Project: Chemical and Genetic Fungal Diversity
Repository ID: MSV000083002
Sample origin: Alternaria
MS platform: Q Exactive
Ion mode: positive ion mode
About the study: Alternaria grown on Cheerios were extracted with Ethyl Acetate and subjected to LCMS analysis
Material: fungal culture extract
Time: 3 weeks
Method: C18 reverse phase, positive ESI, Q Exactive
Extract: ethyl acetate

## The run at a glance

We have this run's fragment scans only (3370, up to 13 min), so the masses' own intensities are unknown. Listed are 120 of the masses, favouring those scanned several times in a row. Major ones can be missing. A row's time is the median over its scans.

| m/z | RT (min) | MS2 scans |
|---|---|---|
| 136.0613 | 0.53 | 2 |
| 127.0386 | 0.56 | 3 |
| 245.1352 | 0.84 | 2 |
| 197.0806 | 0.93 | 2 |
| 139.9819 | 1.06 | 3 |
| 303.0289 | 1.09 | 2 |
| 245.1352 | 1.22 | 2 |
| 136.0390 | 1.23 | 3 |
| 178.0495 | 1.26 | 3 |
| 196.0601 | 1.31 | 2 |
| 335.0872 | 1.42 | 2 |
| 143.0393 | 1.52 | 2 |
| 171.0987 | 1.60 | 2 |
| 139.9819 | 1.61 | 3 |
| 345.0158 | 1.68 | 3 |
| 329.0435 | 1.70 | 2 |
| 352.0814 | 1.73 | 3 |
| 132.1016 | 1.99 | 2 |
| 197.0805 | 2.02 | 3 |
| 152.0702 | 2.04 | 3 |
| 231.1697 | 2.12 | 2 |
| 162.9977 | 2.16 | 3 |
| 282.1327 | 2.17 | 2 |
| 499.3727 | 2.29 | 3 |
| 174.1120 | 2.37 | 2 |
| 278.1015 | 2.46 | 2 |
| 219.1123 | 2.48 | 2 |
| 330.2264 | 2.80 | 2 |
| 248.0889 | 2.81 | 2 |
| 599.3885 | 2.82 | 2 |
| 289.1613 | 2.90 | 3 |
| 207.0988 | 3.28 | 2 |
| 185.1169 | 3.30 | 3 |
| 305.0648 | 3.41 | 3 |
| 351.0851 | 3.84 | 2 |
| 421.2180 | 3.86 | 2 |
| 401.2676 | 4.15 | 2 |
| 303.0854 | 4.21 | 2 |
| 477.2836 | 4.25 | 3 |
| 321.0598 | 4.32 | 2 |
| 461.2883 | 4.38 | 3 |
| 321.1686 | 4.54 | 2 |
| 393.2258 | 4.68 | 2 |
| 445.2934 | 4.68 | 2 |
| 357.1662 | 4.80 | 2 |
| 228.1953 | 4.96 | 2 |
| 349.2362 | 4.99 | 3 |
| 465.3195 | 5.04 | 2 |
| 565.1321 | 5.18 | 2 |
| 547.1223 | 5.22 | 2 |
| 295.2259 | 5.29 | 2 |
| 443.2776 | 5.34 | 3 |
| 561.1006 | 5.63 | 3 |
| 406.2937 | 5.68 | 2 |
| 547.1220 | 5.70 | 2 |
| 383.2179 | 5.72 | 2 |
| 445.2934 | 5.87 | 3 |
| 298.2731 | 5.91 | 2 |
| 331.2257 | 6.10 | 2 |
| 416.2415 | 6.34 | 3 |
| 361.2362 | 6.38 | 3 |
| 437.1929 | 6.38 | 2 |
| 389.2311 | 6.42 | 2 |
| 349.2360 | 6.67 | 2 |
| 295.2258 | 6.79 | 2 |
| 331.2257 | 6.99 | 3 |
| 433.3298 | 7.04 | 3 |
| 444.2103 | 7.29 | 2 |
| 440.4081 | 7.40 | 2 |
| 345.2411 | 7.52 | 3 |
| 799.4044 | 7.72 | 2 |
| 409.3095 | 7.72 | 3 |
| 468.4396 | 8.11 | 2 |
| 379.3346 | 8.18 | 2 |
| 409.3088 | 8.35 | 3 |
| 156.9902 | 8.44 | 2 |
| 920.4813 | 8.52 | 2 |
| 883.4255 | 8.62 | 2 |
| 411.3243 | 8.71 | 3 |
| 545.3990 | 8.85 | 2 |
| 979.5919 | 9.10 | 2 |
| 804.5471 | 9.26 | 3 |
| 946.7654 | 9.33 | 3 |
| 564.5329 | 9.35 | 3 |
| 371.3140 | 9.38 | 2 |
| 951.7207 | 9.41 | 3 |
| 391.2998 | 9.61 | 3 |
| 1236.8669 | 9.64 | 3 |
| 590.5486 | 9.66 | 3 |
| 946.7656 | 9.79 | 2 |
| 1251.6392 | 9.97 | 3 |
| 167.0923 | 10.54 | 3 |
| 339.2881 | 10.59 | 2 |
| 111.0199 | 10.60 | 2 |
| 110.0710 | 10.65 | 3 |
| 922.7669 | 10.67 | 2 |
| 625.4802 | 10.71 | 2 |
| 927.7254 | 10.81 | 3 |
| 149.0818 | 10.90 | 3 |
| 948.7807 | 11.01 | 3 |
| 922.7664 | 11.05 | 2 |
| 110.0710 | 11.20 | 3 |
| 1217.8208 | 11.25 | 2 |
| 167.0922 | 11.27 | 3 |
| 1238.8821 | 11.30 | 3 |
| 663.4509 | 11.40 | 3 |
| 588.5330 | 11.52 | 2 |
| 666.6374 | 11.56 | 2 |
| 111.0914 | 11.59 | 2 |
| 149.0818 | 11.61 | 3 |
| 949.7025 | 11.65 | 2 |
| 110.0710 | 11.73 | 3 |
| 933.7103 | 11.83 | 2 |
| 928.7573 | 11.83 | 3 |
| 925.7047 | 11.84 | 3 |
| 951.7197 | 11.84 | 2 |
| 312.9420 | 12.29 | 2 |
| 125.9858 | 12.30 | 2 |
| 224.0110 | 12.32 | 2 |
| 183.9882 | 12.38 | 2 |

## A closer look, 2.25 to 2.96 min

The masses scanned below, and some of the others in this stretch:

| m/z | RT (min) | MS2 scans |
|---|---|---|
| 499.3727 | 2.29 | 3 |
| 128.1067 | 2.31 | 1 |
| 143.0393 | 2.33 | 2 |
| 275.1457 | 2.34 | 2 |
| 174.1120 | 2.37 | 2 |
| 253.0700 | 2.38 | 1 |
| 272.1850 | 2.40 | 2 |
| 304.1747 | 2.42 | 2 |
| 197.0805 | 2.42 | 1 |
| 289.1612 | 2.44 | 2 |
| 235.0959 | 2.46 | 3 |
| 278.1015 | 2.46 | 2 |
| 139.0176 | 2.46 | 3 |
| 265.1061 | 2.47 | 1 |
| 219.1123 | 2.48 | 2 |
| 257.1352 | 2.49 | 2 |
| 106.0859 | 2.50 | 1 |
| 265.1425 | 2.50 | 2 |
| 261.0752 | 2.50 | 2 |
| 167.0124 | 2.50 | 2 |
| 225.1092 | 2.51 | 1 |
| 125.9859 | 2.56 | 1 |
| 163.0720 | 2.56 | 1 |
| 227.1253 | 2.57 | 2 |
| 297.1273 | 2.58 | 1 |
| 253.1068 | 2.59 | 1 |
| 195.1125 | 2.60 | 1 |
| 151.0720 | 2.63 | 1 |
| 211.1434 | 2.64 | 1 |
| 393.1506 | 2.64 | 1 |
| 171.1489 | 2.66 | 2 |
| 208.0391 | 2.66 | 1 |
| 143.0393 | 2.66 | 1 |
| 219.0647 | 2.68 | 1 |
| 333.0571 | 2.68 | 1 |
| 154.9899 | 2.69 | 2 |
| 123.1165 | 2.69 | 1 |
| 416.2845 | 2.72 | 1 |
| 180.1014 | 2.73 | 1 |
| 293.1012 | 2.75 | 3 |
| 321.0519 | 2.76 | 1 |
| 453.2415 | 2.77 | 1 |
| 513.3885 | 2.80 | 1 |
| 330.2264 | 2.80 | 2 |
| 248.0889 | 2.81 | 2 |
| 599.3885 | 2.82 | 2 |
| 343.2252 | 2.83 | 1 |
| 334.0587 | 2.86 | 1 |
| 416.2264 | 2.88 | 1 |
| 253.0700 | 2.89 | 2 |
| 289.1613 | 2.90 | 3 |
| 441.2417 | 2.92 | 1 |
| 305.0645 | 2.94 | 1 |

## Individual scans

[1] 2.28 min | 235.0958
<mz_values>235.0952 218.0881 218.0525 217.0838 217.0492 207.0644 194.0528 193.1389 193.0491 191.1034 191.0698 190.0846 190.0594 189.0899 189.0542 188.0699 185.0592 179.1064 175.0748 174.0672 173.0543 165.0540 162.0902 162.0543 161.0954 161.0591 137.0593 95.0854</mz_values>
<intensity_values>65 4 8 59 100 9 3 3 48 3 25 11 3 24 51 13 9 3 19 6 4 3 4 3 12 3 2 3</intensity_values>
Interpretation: Precursor loses C3H6 to 193.0491, CH2O2 to 189.0899, C2H6O to 189.0542, C2H4O2 to 175.0748. Fragment formulas: 193.0491 C10H9O4+, 191.0698 C11H11O3+, 189.0542 C11H9O3+. C13H15O4+; most likely C13H14O4 as [M+H]+. No structure assigned.

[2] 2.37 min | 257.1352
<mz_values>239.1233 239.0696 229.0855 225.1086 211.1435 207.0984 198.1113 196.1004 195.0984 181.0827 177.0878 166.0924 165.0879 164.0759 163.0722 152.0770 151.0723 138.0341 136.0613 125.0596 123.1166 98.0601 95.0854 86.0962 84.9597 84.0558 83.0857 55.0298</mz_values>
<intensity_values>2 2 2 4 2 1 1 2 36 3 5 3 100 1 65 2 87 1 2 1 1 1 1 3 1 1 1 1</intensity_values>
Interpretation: Best ion formula, uncertain: C9H17N6O3+.
Ranked candidates for C9H16N6O3 [M+H]+: COCNc1nc(NCC=O)nc(NCOC)n1 0.11; N-[4,6-bis(methoxymethylamino)-1,3,5-triazin-2-yl]acetamide, COCNc1nc(NCOC)nc(NC(C)=O)n1 0.05; not listed 0.84

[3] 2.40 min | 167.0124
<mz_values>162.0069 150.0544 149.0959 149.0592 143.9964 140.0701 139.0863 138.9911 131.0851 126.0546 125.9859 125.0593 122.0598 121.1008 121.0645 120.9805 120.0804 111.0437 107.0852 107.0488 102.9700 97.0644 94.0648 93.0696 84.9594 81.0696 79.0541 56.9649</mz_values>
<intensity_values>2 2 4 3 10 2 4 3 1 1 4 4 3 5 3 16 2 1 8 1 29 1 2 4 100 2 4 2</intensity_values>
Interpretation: Reads as inorganic or metal-containing ion.

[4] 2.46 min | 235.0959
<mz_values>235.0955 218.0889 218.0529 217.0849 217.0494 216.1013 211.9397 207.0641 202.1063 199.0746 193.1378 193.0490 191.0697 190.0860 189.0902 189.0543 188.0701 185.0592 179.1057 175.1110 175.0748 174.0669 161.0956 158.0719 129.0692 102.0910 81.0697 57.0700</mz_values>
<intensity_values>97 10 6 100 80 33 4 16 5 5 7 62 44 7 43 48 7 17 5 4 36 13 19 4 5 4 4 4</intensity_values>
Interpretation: Precursor loses H2O to 217.0849, C3H6 to 193.0490, CH2O2 to 189.0902, C2H6O to 189.0543. Assigned ions: 217.0849 C13H13O3+, 193.0490 C10H9O4+, 191.0697 C11H11O3+, 189.0543 C11H9O3+. C13H15O4+; most likely C13H14O4 as [M+H]+. No structure assigned.

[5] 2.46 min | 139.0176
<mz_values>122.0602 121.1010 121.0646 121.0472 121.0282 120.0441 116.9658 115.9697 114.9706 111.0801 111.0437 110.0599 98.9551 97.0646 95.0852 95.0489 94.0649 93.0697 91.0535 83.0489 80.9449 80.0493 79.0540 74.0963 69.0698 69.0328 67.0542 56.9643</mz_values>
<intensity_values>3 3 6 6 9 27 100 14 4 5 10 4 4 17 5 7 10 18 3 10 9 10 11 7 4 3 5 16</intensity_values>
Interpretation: Formula: undetermined. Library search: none.

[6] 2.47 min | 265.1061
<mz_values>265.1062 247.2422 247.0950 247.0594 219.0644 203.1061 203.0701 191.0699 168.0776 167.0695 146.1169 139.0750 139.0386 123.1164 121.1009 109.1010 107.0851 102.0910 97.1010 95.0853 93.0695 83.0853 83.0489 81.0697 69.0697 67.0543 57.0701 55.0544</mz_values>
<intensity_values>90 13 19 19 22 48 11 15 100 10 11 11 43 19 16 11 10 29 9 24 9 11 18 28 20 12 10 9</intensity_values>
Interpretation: Fragments: 203.1061 C13H15O2+, 139.0386 C7H7O3+, 95.0853 C7H11+, 81.0697 C6H9+. Best ion formula, uncertain: C14H17O5+.

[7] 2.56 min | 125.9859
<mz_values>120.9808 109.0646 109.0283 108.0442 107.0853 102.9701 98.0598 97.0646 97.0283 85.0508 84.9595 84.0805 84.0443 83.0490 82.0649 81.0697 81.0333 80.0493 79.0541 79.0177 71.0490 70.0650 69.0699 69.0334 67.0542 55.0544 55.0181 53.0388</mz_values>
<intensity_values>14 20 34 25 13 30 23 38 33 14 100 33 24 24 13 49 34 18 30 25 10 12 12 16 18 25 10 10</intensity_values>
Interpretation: Fragments with one fitting formula: 79.0177 C5H3O+. Formula: undetermined. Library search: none.

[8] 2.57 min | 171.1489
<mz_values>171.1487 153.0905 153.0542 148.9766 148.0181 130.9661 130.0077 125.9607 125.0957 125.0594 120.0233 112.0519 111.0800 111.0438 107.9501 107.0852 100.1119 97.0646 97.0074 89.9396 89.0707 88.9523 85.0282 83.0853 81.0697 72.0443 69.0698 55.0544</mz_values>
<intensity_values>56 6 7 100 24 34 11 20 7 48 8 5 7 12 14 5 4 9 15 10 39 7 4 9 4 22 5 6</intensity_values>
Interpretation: Fragments: 125.0957 C8H13O+, 111.0800 C7H11O+, 97.0646 C6H9O+, 89.0707 C3H9N2O+, 83.0853 C6H11+, 72.0443 C3H6NO+. Best ion formula, uncertain: C9H19N2O+. Much of the strong signal is not assigned to this ion.

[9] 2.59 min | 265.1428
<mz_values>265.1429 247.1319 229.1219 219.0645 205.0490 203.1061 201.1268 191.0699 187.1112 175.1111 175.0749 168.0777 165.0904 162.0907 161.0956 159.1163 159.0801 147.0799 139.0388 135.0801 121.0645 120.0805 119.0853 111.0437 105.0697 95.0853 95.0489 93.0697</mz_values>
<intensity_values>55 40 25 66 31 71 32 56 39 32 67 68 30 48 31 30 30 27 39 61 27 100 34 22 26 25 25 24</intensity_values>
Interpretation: Precursor loses H2O to 247.1319, 2 H2O to 229.1219, CH2O2 + H2O to 201.1268, C6H10O4 to 119.0853. Fragments with one fitting formula: 159.1163 C12H15+, 139.0388 C7H7O3+, 135.0801 C9H11O+, 120.0805 C8H10N+, 119.0853 C9H11+. Formula: undetermined. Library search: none.

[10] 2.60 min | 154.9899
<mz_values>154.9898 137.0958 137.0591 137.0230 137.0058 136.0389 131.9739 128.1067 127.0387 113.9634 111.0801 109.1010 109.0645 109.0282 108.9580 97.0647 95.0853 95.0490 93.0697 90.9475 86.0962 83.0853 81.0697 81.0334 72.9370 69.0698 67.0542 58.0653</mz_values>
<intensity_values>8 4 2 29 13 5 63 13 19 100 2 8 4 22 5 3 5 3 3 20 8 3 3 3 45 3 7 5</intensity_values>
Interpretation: Reads as iron adduct ion (FeC4H7N2O+).

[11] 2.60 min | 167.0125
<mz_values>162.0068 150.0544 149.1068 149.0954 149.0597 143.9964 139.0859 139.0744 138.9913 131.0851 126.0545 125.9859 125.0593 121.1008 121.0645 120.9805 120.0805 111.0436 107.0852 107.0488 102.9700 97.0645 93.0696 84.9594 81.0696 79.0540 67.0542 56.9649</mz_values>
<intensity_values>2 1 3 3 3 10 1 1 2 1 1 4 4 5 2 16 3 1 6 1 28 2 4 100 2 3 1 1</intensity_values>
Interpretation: Reads as inorganic or metal-containing ion.

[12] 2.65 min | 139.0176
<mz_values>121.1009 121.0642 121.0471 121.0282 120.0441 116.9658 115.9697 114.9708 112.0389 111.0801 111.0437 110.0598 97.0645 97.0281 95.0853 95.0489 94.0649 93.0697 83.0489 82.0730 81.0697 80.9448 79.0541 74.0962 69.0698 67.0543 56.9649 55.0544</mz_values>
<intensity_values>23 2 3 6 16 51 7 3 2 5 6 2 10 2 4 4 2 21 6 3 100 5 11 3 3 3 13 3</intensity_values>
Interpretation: Formula: undetermined. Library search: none.

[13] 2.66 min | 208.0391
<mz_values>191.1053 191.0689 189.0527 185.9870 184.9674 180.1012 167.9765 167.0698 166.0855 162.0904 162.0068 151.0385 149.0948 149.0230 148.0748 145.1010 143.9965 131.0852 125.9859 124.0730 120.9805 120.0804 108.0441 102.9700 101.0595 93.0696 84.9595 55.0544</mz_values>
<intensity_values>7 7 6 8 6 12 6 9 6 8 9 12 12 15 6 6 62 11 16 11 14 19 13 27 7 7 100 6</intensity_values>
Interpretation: Reads as calcium adduct ion (CaC7H10N3O2+). A better scan would help confirm this.

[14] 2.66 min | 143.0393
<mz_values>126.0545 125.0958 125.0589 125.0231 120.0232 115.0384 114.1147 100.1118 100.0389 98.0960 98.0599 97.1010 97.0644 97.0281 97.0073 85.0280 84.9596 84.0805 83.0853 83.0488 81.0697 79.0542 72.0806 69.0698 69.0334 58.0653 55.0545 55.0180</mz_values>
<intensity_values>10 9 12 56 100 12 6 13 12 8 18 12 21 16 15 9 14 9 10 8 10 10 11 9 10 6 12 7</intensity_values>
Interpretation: Fragments with one fitting formula: 98.0599 C5H8NO+, 97.0644 C6H9O+, 81.0697 C6H9+, 79.0542 C6H7+, 69.0334 C4H5O+. Formula: undetermined. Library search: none.

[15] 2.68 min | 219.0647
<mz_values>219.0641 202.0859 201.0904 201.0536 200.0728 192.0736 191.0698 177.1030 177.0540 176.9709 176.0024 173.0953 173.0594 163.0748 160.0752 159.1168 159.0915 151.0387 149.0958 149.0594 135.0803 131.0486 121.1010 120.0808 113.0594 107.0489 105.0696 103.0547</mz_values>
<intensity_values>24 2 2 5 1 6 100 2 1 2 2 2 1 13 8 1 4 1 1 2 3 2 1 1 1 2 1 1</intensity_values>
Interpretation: Precursor loses CO to 191.0698. The ion is C12H11O4+. A better scan would help confirm this.

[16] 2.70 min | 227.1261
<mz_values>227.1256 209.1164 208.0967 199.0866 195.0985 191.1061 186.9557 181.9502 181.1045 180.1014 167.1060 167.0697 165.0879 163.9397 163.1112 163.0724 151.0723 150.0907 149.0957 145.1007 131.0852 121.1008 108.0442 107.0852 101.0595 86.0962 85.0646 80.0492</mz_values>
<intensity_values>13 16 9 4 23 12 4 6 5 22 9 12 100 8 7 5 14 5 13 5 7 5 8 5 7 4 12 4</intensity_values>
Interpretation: Precursor loses H2O to 209.1164, 2 H2O to 191.1061. The ion is C12H19O4+. A better scan would help confirm this. Much of the strong signal is not assigned to this ion.

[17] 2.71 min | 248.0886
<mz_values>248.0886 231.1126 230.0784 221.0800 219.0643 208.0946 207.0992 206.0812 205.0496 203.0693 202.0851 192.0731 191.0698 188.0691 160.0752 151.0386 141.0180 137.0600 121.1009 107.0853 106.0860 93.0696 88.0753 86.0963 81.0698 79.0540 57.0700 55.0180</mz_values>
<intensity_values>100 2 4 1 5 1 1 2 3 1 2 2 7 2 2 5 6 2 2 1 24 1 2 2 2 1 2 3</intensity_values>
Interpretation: Precursor loses H2O to 230.0784. Assigned ions: 230.0784 C11H13NNaO3+, 191.0698 C11H11O3+, 151.0386 C8H7O3+, 141.0180 C6H5O4+, 106.0860 C4H12NO2+, 55.0180 C3H3O+. C11H15NNaO4+; most likely C11H15NO4 as [M+Na]+. No structure assigned.

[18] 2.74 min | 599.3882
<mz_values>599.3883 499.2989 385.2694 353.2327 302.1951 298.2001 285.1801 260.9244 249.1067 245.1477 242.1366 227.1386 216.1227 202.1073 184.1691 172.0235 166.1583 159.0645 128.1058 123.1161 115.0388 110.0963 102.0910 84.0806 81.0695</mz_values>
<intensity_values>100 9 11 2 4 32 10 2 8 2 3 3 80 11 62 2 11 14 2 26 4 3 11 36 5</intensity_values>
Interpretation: Best ion formula, uncertain: C31H55N2O9+.

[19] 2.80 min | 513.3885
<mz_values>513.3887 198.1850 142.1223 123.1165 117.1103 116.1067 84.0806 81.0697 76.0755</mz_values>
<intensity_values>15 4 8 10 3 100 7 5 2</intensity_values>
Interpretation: The ion is C28H53N2O6+.

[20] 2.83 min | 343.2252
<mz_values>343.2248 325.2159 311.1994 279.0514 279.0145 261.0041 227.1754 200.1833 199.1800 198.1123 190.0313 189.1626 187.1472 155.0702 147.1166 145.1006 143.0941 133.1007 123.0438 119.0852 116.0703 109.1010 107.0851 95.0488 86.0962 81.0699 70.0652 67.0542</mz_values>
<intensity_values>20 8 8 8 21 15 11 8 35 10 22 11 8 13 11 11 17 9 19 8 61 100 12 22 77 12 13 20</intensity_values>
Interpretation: Fragments with one fitting formula: 116.0703 C5H10NO2+, 109.1010 C8H13+, 95.0488 C6H7O+, 86.0962 C5H12N+, 67.0542 C5H7+. Formula: undetermined. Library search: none.

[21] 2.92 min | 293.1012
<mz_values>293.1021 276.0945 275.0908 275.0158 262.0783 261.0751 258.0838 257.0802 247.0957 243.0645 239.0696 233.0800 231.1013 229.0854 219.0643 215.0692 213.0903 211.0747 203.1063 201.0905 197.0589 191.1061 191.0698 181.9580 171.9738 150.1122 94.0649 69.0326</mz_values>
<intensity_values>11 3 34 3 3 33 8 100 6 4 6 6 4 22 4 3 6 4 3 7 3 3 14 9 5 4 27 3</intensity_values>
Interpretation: C15H17O6+; most likely C15H16O6 as [M+H]+. No structure assigned.
Ranked candidates for C15H16O6 [M+H]+: Altenuene, COc1cc(O)c2c(c1)C1=CC(O)C(O)CC1(C)OC2=O 0.19; not listed 0.81

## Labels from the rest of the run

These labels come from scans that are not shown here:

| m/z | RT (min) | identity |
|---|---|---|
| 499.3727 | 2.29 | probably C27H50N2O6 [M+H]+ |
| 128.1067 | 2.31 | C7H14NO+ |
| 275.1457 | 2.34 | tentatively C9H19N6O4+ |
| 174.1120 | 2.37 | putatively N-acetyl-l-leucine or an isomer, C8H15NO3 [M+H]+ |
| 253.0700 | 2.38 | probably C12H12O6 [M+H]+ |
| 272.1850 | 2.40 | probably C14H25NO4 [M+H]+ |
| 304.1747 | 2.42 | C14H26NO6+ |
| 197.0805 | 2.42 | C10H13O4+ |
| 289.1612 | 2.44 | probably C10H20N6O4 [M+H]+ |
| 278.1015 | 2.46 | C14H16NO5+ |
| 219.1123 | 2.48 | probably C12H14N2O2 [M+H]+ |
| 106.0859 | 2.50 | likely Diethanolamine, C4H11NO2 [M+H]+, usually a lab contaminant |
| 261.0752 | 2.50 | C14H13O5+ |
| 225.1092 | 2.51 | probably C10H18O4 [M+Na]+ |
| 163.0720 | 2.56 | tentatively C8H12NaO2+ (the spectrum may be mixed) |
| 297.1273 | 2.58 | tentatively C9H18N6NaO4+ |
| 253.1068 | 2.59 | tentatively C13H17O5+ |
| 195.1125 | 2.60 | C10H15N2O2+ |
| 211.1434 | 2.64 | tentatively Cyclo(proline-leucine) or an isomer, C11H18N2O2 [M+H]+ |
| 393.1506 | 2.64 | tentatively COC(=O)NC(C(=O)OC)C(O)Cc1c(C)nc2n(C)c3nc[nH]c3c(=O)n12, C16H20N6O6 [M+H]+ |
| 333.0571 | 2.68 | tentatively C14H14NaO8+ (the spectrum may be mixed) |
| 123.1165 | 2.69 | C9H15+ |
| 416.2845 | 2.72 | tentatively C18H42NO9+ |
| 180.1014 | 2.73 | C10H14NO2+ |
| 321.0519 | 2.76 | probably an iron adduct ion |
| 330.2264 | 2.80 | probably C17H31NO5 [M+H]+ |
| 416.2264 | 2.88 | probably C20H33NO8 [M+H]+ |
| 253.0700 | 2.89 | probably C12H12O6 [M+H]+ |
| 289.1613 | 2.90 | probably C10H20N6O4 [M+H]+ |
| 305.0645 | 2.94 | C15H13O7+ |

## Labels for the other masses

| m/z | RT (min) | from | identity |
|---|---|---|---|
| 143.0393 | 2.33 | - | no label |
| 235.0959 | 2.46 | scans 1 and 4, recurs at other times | probably C13H14O4 [M+H]+ (perhaps background, or a peak's tail) |
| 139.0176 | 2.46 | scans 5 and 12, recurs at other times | no label (perhaps background, or a peak's tail) |
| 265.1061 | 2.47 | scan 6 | tentatively C14H17O5+ |
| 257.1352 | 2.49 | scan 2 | tentatively C9H17N6O3+ |
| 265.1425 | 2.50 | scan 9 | no label |
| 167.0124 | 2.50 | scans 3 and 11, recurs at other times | probably an inorganic or metal-containing ion (perhaps background, or a peak's tail) |
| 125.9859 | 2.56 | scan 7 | no label |
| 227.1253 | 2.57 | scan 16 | probably C12H19O4+ (the spectrum may be mixed) |
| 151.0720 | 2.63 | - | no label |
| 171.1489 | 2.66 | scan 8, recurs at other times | tentatively C9H19N2O+ (the spectrum may be mixed) (perhaps background, or a peak's tail) |
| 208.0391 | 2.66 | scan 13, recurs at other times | probably a calcium adduct ion (perhaps background, or a peak's tail) |
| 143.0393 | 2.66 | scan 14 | no label |
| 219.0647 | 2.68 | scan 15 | probably C12H11O4+ |
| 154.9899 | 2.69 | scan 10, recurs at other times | probably an iron adduct ion (perhaps background, or a peak's tail) |
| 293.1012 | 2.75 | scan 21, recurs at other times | probably C15H16O6 [M+H]+ (perhaps background, or a peak's tail) |
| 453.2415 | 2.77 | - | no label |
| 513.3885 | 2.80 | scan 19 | C28H53N2O6+ |
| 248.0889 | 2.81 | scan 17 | probably C11H15NO4 [M+Na]+ |
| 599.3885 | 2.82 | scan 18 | tentatively C31H55N2O9+ |
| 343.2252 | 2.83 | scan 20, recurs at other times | no label (perhaps background, or a peak's tail) |
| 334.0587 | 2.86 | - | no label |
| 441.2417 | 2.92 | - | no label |